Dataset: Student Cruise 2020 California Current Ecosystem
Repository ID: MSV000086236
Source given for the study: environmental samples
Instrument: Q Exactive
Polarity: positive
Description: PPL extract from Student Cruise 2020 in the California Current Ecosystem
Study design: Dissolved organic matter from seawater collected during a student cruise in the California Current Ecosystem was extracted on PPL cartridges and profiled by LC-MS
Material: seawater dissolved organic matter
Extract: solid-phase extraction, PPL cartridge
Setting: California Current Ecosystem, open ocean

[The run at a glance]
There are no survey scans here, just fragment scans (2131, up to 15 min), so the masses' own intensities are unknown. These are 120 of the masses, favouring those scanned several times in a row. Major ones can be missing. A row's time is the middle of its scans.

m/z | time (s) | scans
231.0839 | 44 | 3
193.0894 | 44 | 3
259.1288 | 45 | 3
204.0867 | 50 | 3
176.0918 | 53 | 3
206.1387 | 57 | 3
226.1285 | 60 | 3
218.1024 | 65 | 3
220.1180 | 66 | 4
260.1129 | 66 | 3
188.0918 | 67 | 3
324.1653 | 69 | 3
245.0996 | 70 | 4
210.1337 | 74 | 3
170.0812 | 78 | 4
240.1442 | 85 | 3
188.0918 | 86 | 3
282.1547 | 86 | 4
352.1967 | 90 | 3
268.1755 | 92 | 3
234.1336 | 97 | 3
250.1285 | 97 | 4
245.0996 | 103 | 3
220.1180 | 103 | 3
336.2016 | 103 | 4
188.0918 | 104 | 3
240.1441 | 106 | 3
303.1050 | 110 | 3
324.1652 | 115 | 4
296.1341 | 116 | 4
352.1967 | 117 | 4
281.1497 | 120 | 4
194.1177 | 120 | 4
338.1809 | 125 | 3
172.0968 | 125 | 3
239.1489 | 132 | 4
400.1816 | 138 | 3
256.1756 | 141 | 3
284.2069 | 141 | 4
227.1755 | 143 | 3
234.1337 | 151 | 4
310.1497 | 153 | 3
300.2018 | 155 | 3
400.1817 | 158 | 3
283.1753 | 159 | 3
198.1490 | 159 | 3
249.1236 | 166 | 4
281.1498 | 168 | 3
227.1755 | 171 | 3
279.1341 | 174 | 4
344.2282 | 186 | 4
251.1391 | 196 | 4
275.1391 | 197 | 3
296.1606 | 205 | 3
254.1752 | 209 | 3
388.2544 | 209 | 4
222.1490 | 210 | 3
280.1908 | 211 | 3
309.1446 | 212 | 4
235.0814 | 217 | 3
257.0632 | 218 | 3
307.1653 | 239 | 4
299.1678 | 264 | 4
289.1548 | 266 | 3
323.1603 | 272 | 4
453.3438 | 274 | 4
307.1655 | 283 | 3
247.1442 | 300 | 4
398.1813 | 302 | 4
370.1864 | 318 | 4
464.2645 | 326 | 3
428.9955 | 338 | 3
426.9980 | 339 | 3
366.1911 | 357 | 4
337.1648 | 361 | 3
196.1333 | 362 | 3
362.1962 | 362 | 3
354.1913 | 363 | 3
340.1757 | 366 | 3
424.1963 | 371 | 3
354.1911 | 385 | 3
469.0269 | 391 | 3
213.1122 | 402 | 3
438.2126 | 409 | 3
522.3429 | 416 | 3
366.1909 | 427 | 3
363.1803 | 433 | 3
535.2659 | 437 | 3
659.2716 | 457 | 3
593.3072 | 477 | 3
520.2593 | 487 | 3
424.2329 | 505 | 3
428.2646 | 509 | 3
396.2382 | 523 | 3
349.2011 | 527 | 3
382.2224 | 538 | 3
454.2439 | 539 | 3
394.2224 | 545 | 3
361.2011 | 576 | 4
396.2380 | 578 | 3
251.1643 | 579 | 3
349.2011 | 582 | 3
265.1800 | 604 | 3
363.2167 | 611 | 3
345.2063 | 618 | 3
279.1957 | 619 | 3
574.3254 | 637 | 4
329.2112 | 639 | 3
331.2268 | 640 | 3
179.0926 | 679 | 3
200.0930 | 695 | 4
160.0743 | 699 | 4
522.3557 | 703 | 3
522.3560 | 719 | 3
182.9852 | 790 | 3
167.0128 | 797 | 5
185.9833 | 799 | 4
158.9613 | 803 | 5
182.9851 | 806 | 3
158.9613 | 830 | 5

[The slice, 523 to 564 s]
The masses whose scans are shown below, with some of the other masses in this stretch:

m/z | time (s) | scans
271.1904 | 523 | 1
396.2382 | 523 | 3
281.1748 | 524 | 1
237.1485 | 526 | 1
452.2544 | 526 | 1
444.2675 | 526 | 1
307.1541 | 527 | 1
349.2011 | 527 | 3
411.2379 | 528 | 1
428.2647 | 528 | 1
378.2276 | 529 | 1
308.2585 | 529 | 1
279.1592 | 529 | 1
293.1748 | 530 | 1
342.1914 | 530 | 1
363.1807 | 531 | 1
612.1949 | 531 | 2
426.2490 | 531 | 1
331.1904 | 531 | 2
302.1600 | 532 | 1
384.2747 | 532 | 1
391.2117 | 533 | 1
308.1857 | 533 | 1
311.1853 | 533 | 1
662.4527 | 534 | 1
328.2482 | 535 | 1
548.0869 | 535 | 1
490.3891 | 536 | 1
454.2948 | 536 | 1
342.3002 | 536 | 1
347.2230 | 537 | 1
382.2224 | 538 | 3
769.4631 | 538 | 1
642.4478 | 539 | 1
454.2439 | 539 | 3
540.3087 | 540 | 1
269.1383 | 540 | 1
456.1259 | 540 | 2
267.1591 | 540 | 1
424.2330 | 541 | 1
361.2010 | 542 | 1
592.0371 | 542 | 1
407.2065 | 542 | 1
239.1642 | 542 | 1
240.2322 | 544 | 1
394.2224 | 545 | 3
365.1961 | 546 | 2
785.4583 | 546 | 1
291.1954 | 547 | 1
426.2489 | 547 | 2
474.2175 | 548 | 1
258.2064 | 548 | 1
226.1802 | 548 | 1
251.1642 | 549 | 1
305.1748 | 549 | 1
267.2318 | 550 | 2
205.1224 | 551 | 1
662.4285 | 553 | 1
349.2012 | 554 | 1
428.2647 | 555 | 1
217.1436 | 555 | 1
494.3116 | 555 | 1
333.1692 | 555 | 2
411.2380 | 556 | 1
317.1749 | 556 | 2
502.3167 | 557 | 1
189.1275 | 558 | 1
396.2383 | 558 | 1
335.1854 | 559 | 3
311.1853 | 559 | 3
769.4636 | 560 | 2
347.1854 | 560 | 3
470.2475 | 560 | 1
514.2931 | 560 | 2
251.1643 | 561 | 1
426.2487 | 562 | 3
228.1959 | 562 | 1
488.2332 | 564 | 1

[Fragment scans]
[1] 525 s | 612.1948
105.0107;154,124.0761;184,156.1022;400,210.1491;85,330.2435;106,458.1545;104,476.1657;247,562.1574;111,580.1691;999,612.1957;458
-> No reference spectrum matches. Formula: undetermined. Low-mass fragments fit 156.1022 C8H14NO2+, 124.0761 C7H10NO+.

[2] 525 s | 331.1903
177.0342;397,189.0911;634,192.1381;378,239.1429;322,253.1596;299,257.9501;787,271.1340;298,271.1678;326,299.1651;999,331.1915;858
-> Ion formula C20H27O4+; adduct and structure open.
Peak assignments:
- 189.0911 C12H13O2+ loss of C8H14O2
- 253.1596 C18H21O+ loss of C2H6O3
- 271.1340 C17H19O3+ loss of C3H8O
- 299.1651 C19H23O3+ loss of CH4O
- 331.1915 precursor

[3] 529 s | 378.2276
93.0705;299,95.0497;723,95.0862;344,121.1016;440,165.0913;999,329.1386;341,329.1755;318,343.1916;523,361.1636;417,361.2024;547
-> Ion formula C21H32NO5+; adduct and structure open.
Peak assignments:
- 93.0705 C7H9+
- 95.0497 C6H7O+
- 95.0862 C7H11+
- 121.1016 C9H13+
- 165.0913 C10H13O2+
- 329.1755 C20H25O4+
- 343.1916 C21H27O4+ loss of H2O + NH3
- 361.2024 C21H29O5+ loss of NH3

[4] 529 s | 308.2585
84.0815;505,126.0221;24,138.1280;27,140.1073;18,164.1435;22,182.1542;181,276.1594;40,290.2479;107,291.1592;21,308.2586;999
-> C19H34NO2+; most likely C19H33NO2 as [M+H]+. No structure assigned.
Peak assignments:
- 84.0815 C5H10N+
- 138.1280 C9H16N+ loss of C10H18O2
- 164.1435 C11H18N+ loss of C8H16O2
- 182.1542 C11H20NO+ loss of C8H14O
- 308.2586 precursor

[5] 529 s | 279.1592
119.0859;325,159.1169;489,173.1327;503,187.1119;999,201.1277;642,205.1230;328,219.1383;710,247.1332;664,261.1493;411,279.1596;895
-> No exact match. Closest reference: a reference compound, CC(C(=O)O)=C1CCC2(C)CCC(=O)C(C)C2C1=O ([M+H]+ 265.1434), shifted by +14.0157 (+CH2). So [M+H]+ of C16H22O4. The formula is firmer than the structure.
Peak assignments:
- 119.0859 C9H11+ loss of C7H12O4
- 159.1169 C12H15+ loss of C4H8O4
- 173.1327 C13H17+ loss of C3H6O4
- 187.1119 C13H15O+ loss of C3H8O3
- 201.1277 C14H17O+ loss of C2H6O3
- 205.1230 C13H17O2+ loss of C3H6O2
- 219.1383 C14H19O2+ loss of C2H4O2
- 247.1332 C15H19O3+ loss of CH4O
- 261.1493 C16H21O3+ loss of H2O
- 279.1596 precursor

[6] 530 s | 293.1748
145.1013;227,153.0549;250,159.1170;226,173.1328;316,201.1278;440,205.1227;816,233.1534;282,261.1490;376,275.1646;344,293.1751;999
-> Ion formula C17H25O4+; adduct and structure open.
Peak assignments:
- 153.0549 C8H9O3+ loss of C9H16O
- 159.1170 C12H15+ loss of C5H10O4
- 173.1328 C13H17+ loss of C4H8O4
- 201.1278 C14H17O+ loss of C3H8O3
- 205.1227 C13H17O2+ loss of C4H8O2
- 261.1490 C16H21O3+ loss of CH4O
- 275.1646 C17H23O3+ loss of H2O
- 293.1751 precursor

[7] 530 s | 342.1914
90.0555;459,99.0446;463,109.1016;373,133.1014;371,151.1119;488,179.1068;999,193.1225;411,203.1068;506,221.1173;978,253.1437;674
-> Ion formula C17H28NO6+; adduct and structure open.
Peak assignments:
- 90.0555 C3H8NO2+
- 99.0446 C5H7O2+
- 109.1016 C8H13+
- 151.1119 C10H15O+ loss of C7H13NO5
- 179.1068 C11H15O2+ loss of C6H13NO4
- 193.1225 C12H17O2+ loss of C5H11NO4
- 221.1173 C13H17O3+ loss of C4H11NO3
- 253.1437 C14H21O4+ loss of C3H7NO2

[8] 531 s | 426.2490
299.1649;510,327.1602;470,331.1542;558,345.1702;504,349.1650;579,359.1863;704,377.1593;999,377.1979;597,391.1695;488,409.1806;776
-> Ion formula C22H36NO7+; adduct and structure open.
Peak assignments:
- 299.1649 C19H23O3+
- 327.1602 C20H23O4+
- 331.1542 C19H23O5+
- 345.1702 C20H25O5+
- 349.1650 C19H25O6+
- 359.1863 C21H27O5+
- 377.1979 C21H29O6+

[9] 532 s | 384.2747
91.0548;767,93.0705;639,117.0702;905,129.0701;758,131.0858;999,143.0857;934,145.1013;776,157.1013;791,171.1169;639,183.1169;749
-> C21H38NO5+; most likely C21H34O5 as [M+NH4]+. No structure assigned.
Peak assignments:
- 91.0548 C7H7+
- 93.0705 C7H9+
- 117.0702 C9H9+
- 129.0701 C10H9+
- 131.0858 C10H11+
- 143.0857 C11H11+
- 157.1013 C12H13+
- 171.1169 C13H15+
- 183.1169 C14H15+

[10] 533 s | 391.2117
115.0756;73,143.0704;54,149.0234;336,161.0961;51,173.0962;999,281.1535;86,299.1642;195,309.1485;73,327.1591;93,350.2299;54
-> C22H31O6+; most likely C22H30O6 as [M+H]+. No structure assigned.
Peak assignments:
- 115.0756 C6H11O2+
- 143.0704 C7H11O3+
- 149.0234 C8H5O3+
- 161.0961 C11H13O+
- 173.0962 C12H13O+

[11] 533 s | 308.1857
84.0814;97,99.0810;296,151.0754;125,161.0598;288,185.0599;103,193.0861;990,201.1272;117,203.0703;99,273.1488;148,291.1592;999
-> Ion formula C17H26NO4+; adduct and structure open.
Peak assignments:
- 99.0810 C6H11O+
- 151.0754 C9H11O2+ loss of C8H15NO2
- 161.0598 C10H9O2+ loss of C7H17NO2
- 193.0861 C11H13O3+ loss of C6H13NO
- 273.1488 C17H21O3+ loss of H2O + NH3
- 291.1592 C17H23O4+ loss of NH3

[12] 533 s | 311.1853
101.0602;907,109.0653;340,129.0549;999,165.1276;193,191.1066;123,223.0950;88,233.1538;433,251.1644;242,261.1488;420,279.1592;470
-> C17H27O5+; most likely C17H26O5 as [M+H]+. No structure assigned.
Peak assignments:
- 101.0602 C5H9O2+
- 109.0653 C7H9O+
- 129.0549 C6H9O3+ loss of C11H18O2
- 165.1276 C11H17O+ loss of C6H10O4
- 191.1066 C12H15O2+ loss of C5H12O3
- 233.1538 C15H21O2+ loss of C2H6O3
- 251.1644 C15H23O3+ loss of C2H4O2
- 261.1488 C16H21O3+
- 279.1592 C16H23O4+ loss of CH4O

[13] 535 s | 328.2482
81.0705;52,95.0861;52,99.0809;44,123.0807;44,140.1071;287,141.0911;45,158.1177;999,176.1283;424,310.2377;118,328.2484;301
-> C18H33NO4, [M+H]+: CC(C)CC1NC(=O)CCCCCCCC(C)OC(=O)CC1O or an isomer (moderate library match).
Peak assignments:
- 123.0807 C8H11O+
- 140.1071 C8H14NO+ loss of C10H20O3
- 158.1177 C8H16NO2+ loss of C10H18O2
- 176.1283 C8H18NO3+ loss of C10H16O
- 328.2484 precursor

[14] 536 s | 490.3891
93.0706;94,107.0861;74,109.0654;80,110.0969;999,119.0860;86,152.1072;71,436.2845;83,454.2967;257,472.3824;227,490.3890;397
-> Ion formula C30H52NO4+; adduct and structure open.
Peak assignments:
- 93.0706 C7H9+
- 107.0861 C8H11+
- 109.0654 C7H9O+
- 110.0969 C7H12N+
- 119.0860 C9H11+
- 152.1072 C9H14NO+
- 490.3890 precursor

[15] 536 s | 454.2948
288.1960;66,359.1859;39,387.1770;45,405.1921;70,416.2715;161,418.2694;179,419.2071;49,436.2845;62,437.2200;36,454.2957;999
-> Ion formula probably C28H40NO4+.

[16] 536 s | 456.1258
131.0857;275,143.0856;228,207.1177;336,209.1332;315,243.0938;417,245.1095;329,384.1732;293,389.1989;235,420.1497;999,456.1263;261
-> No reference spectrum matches. Formula: undetermined. Mass differences fit HCl to 420.1497. Low-mass fragments fit 143.0856 C11H11+, 131.0857 C10H11+.

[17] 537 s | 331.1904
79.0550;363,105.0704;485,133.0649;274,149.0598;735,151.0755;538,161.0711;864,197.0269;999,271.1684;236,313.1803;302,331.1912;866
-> Ion formula C20H27O4+; adduct and structure open.
Peak assignments:
- 79.0550 C6H7+
- 105.0704 C8H9+
- 133.0649 C9H9O+ loss of C11H18O3
- 149.0598 C9H9O2+ loss of C11H18O2
- 151.0755 C9H11O2+ loss of C11H16O2
- 313.1803 C20H25O3+ loss of H2O
- 331.1912 precursor

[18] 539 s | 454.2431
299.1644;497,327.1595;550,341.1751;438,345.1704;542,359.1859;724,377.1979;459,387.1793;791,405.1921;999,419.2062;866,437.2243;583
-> C23H36NO8+; most likely C23H32O8 as [M+NH4]+. No structure assigned.
Peak assignments:
- 327.1595 C20H23O4+
- 341.1751 C21H25O4+
- 345.1704 C20H25O5+
- 359.1859 C21H27O5+
- 377.1979 C21H29O6+ loss of C2H7NO2
- 405.1921 C22H29O7+

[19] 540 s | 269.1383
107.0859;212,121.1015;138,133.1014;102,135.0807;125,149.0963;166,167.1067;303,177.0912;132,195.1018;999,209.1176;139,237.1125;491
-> Ion formula C14H21O5+; adduct and structure open.
Peak assignments:
- 107.0859 C8H11+ loss of C6H10O5
- 121.1015 C9H13+ loss of C5H8O5
- 135.0807 C9H11O+ loss of C5H10O4
- 149.0963 C10H13O+ loss of C4H8O4
- 167.1067 C10H15O2+ loss of C4H6O3
- 177.0912 C11H13O2+ loss of C3H8O3
- 195.1018 C11H15O3+ loss of C3H6O2
- 209.1176 C12H17O3+ loss of C2H4O2
- 237.1125 C13H17O4+ loss of CH4O

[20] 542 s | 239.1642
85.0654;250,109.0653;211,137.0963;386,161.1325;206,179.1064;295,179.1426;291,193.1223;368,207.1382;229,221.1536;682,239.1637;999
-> C14H23O3+; most likely C14H22O3 as [M+H]+. No structure assigned.
Peak assignments:
- 85.0654 C5H9O+ loss of C9H14O2
- 109.0653 C7H9O+ loss of C7H14O2
- 137.0963 C9H13O+ loss of C5H10O2
- 161.1325 C12H17+ loss of C2H6O3
- 179.1064 C11H15O2+ loss of C3H8O
- 193.1223 C12H17O2+ loss of C2H6O
- 207.1382 C13H19O2+ loss of CH4O
- 221.1536 C14H21O2+ loss of H2O
- 239.1637 precursor

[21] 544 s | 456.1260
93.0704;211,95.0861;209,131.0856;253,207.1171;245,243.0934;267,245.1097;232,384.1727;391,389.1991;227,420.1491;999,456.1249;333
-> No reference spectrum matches. Formula: undetermined. Low-mass fragments fit 131.0856 C10H11+, 95.0861 C7H11+, 93.0704 C7H9+.

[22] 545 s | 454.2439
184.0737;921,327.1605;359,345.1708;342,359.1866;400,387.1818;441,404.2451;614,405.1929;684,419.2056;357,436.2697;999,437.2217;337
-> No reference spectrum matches. Formula: undetermined.

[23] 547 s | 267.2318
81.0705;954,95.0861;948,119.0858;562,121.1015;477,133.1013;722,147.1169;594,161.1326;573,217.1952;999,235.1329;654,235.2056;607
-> A weak lead: FA 16:1;O methyl ester, C17H32O3, [M+H-H2O]+.
Peak assignments:
- 81.0705 C6H9+ loss of C11H22O2
- 95.0861 C7H11+ loss of C10H20O2
- 119.0858 C9H11+
- 121.1015 C9H13+ loss of C8H18O2
- 217.1952 C16H25+
- 235.2056 C16H27O+ loss of CH4O

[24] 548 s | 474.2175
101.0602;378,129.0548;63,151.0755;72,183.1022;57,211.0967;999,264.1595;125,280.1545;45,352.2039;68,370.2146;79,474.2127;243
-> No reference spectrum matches. Formula: undetermined. Low-mass fragments fit 129.0548 C6H9O3+, 101.0602 C5H9O2+.

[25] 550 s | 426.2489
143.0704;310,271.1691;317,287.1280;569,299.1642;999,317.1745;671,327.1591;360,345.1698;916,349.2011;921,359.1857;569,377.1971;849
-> C22H36NO7+; most likely C22H32O7 as [M+NH4]+. No structure assigned.
Peak assignments:
- 143.0704 C7H11O3+
- 345.1698 C20H25O5+
- 349.2011 C20H29O5+ loss of C2H7NO2
- 359.1857 C21H27O5+
- 377.1971 C21H29O6+

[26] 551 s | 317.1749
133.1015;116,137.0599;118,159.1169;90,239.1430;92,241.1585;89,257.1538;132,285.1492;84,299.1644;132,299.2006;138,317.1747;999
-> Ion formula C19H25O4+; adduct and structure open.
Peak assignments:
- 137.0599 C8H9O2+ loss of C11H16O2
- 159.1169 C12H15+ loss of C7H10O4
- 239.1430 C17H19O+ loss of C2H6O3
- 257.1538 C17H21O2+ loss of C2H4O2
- 285.1492 C18H21O3+ loss of CH4O
- 299.1644 C19H23O3+ loss of H2O
- 317.1747 precursor

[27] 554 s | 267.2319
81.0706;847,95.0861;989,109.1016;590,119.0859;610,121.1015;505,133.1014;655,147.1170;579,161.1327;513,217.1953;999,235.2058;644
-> A weak lead: FA 16:1;O methyl ester, C17H32O3, [M+H-H2O]+.
Peak assignments:
- 81.0706 C6H9+ loss of C11H22O2
- 95.0861 C7H11+ loss of C10H20O2
- 109.1016 C8H13+ loss of C9H18O2
- 119.0859 C9H11+
- 121.1015 C9H13+ loss of C8H18O2
- 217.1953 C16H25+
- 235.2058 C16H27O+ loss of CH4O

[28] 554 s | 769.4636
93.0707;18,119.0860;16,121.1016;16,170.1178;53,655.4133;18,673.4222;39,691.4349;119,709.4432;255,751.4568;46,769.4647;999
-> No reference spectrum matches. Formula: undetermined. Mass differences fit H2O to 751.4568, C2H4O2 to 709.4432. Low-mass fragments fit 170.1178 C9H16NO2+, 121.1016 C9H13+, 119.0860 C9H11+, 93.0707 C7H9+.

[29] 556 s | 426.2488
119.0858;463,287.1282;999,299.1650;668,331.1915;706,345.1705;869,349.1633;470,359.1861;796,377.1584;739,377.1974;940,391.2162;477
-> Ion formula probably C22H36NO7+.
Peak assignments:
- 119.0858 C9H11+
- 299.1650 C19H23O3+
- 331.1915 C20H27O4+
- 345.1705 C20H25O5+
- 359.1861 C21H27O5+
- 377.1974 C21H29O6+

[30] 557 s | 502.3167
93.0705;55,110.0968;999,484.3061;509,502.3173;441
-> Ion formula C29H44NO6+; adduct and structure open.
Peak assignments:
- 93.0705 C7H9+
- 110.0968 C7H12N+
- 484.3061 C29H42NO5+ loss of H2O
- 502.3173 precursor

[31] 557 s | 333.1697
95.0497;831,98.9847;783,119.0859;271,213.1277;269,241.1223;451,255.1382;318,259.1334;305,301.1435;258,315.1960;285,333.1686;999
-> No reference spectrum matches. Formula: undetermined. Mass differences fit CH4O to 301.1435. Low-mass fragments fit 119.0859 C9H11+, 95.0497 C6H7O+.

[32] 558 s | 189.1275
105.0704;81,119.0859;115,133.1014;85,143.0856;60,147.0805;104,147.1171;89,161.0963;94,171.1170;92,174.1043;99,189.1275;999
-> Ion formula C13H17O+; adduct and structure open.
Peak assignments:
- 105.0704 C8H9+ loss of C5H8O
- 119.0859 C9H11+ loss of C4H6O
- 143.0856 C11H11+ loss of C2H6O
- 147.0805 C10H11O+ loss of C3H6
- 147.1171 C11H15+ loss of C2H2O
- 161.0963 C11H13O+ loss of C2H4
- 171.1170 C13H15+ loss of H2O
- 174.1043 C12H14O+•
- 189.1275 precursor

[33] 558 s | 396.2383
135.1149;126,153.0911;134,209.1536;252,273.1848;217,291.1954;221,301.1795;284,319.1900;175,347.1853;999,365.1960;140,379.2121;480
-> C21H34NO6+; most likely C21H30O6 as [M+NH4]+. No structure assigned.

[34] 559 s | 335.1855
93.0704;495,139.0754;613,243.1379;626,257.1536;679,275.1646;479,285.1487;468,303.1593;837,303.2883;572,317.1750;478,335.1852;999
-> Ion formula C19H27O5+; adduct and structure open. A better scan would help confirm this.
Peak assignments:
- 93.0704 C7H9+
- 139.0754 C8H11O2+ loss of C11H16O3
- 243.1379 C16H19O2+ loss of C3H8O3
- 257.1536 C17H21O2+ loss of C2H6O3
- 275.1646 C17H23O3+ loss of C2H4O2
- 285.1487 C18H21O3+
- 303.1593 C18H23O4+ loss of CH4O
- 317.1750 C19H25O4+ loss of H2O
- 335.1852 precursor

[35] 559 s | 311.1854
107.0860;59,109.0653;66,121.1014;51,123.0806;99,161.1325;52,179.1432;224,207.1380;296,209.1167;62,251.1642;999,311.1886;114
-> C17H27O5+; most likely C17H26O5 as [M+H]+. No structure assigned.
Peak assignments:
- 107.0860 C8H11+
- 109.0653 C7H9O+
- 121.1014 C9H13+ loss of C8H14O5
- 123.0806 C8H11O+ loss of C9H16O4
- 161.1325 C12H17+ loss of C5H10O5
- 179.1432 C12H19O+ loss of C5H8O4
- 207.1380 C13H19O2+ loss of C4H8O3
- 251.1642 C15H23O3+ loss of C2H4O2
- 311.1886 precursor

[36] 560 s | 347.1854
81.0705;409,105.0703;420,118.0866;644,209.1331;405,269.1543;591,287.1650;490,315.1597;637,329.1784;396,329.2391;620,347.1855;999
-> Ion formula C20H27O5+; adduct and structure open.
Peak assignments:
- 81.0705 C6H9+
- 105.0703 C8H9+
- 209.1331 C16H17+ loss of C4H10O5
- 269.1543 C18H21O2+ loss of C2H6O3
- 287.1650 C18H23O3+ loss of C2H4O2
- 315.1597 C19H23O4+ loss of CH4O
- 347.1855 precursor

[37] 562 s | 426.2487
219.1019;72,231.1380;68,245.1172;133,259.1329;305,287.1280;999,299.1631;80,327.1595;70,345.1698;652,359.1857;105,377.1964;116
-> C22H36NO7+; most likely C22H32O7 as [M+NH4]+. No structure assigned. Some main peaks are unassigned, so the spectrum may be mixed.

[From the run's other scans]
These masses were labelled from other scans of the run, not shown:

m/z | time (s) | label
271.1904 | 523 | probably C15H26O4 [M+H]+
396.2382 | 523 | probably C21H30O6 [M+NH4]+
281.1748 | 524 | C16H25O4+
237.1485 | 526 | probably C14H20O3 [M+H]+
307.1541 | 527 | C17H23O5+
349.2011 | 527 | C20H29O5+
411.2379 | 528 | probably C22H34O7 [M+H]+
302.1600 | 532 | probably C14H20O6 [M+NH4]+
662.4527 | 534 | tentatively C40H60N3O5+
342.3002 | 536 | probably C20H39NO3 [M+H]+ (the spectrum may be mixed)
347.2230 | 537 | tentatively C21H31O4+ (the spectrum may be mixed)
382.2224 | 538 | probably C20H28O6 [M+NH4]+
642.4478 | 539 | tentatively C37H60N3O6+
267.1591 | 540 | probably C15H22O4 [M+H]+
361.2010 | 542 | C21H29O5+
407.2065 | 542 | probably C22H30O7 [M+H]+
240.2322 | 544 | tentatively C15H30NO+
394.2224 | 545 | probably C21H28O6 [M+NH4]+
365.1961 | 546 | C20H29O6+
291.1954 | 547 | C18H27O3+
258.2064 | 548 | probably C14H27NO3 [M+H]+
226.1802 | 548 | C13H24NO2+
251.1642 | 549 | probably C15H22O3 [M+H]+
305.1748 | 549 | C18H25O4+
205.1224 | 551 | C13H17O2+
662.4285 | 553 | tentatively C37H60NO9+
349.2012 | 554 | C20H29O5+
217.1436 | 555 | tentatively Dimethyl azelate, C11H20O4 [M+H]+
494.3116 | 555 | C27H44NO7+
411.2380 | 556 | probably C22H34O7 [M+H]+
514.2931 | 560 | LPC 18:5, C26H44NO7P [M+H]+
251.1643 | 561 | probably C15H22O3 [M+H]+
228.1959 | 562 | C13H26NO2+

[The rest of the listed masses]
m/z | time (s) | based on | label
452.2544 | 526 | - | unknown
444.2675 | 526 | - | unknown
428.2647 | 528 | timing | probably [M+NH4]+ of the molecule that gives 411.2379 (C22H34O7)
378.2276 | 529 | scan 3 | C21H32NO5+
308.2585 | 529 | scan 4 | probably C19H33NO2 [M+H]+
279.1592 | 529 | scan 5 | probably C16H22O4 [M+H]+
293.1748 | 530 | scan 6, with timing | probably [M+H-H2O]+ of the molecule that gives 311.1853 (C17H26O5)
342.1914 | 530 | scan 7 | C17H28NO6+
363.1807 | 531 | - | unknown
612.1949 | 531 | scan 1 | unknown
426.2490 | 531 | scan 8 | C22H36NO7+
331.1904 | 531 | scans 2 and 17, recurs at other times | C20H27O4+ (perhaps background, or a peak's tail)
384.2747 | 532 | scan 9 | probably C21H34O5 [M+NH4]+
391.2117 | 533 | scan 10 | probably C22H30O6 [M+H]+
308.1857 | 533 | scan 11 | C17H26NO4+
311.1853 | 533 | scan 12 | probably C17H26O5 [M+H]+
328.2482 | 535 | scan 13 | tentatively CC(C)CC1NC(=O)CCCCCCCC(C)OC(=O)CC1O or an isomer, C18H33NO4 [M+H]+
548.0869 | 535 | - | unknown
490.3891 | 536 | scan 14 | C30H52NO4+
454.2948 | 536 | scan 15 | tentatively C28H40NO4+
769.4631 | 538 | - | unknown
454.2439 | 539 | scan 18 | probably C23H32O8 [M+NH4]+
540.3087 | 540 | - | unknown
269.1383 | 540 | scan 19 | C14H21O5+
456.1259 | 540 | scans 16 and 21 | unknown
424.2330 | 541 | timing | probably [M+NH4]+ of the molecule that gives 407.2065 (C22H30O7)
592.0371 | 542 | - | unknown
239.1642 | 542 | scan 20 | probably C14H22O3 [M+H]+
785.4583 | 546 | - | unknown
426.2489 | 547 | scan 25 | probably C22H32O7 [M+NH4]+
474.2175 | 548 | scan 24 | unknown
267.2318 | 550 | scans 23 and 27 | tentatively FA 16:1;O methyl ester, C17H32O3 [M+H-H2O]+
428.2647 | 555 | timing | probably [M+NH4]+ of the molecule that gives 411.2380 (C22H34O7)
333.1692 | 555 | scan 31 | unknown
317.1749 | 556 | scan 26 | C19H25O4+
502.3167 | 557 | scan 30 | C29H44NO6+
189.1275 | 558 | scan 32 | C13H17O+
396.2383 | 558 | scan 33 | probably C21H30O6 [M+NH4]+
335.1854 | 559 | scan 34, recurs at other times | probably C19H27O5+ (perhaps background, or a peak's tail)
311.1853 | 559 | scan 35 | probably C17H26O5 [M+H]+
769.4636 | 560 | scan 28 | unknown
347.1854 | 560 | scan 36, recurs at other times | C20H27O5+ (perhaps background, or a peak's tail)
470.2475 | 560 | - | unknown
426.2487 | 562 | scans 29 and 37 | probably C22H32O7 [M+NH4]+ (the spectrum may be mixed)
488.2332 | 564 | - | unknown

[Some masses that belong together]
- At 528 s, 2 masses probably come from one molecule, C22H34O7: 411.2379 [M+H]+ and 428.2647 [M+NH4]+.
- At 533 s, 2 masses probably come from one molecule, C17H26O5: 311.1853 [M+H]+ and 293.1748 [M+H-H2O]+.
- At 542 s, 2 masses probably come from one molecule, C22H30O7: 407.2065 [M+H]+ and 424.2330 [M+NH4]+.
- At 556 s, 2 masses probably come from one molecule, C22H34O7: 411.2380 [M+H]+ and 428.2647 [M+NH4]+.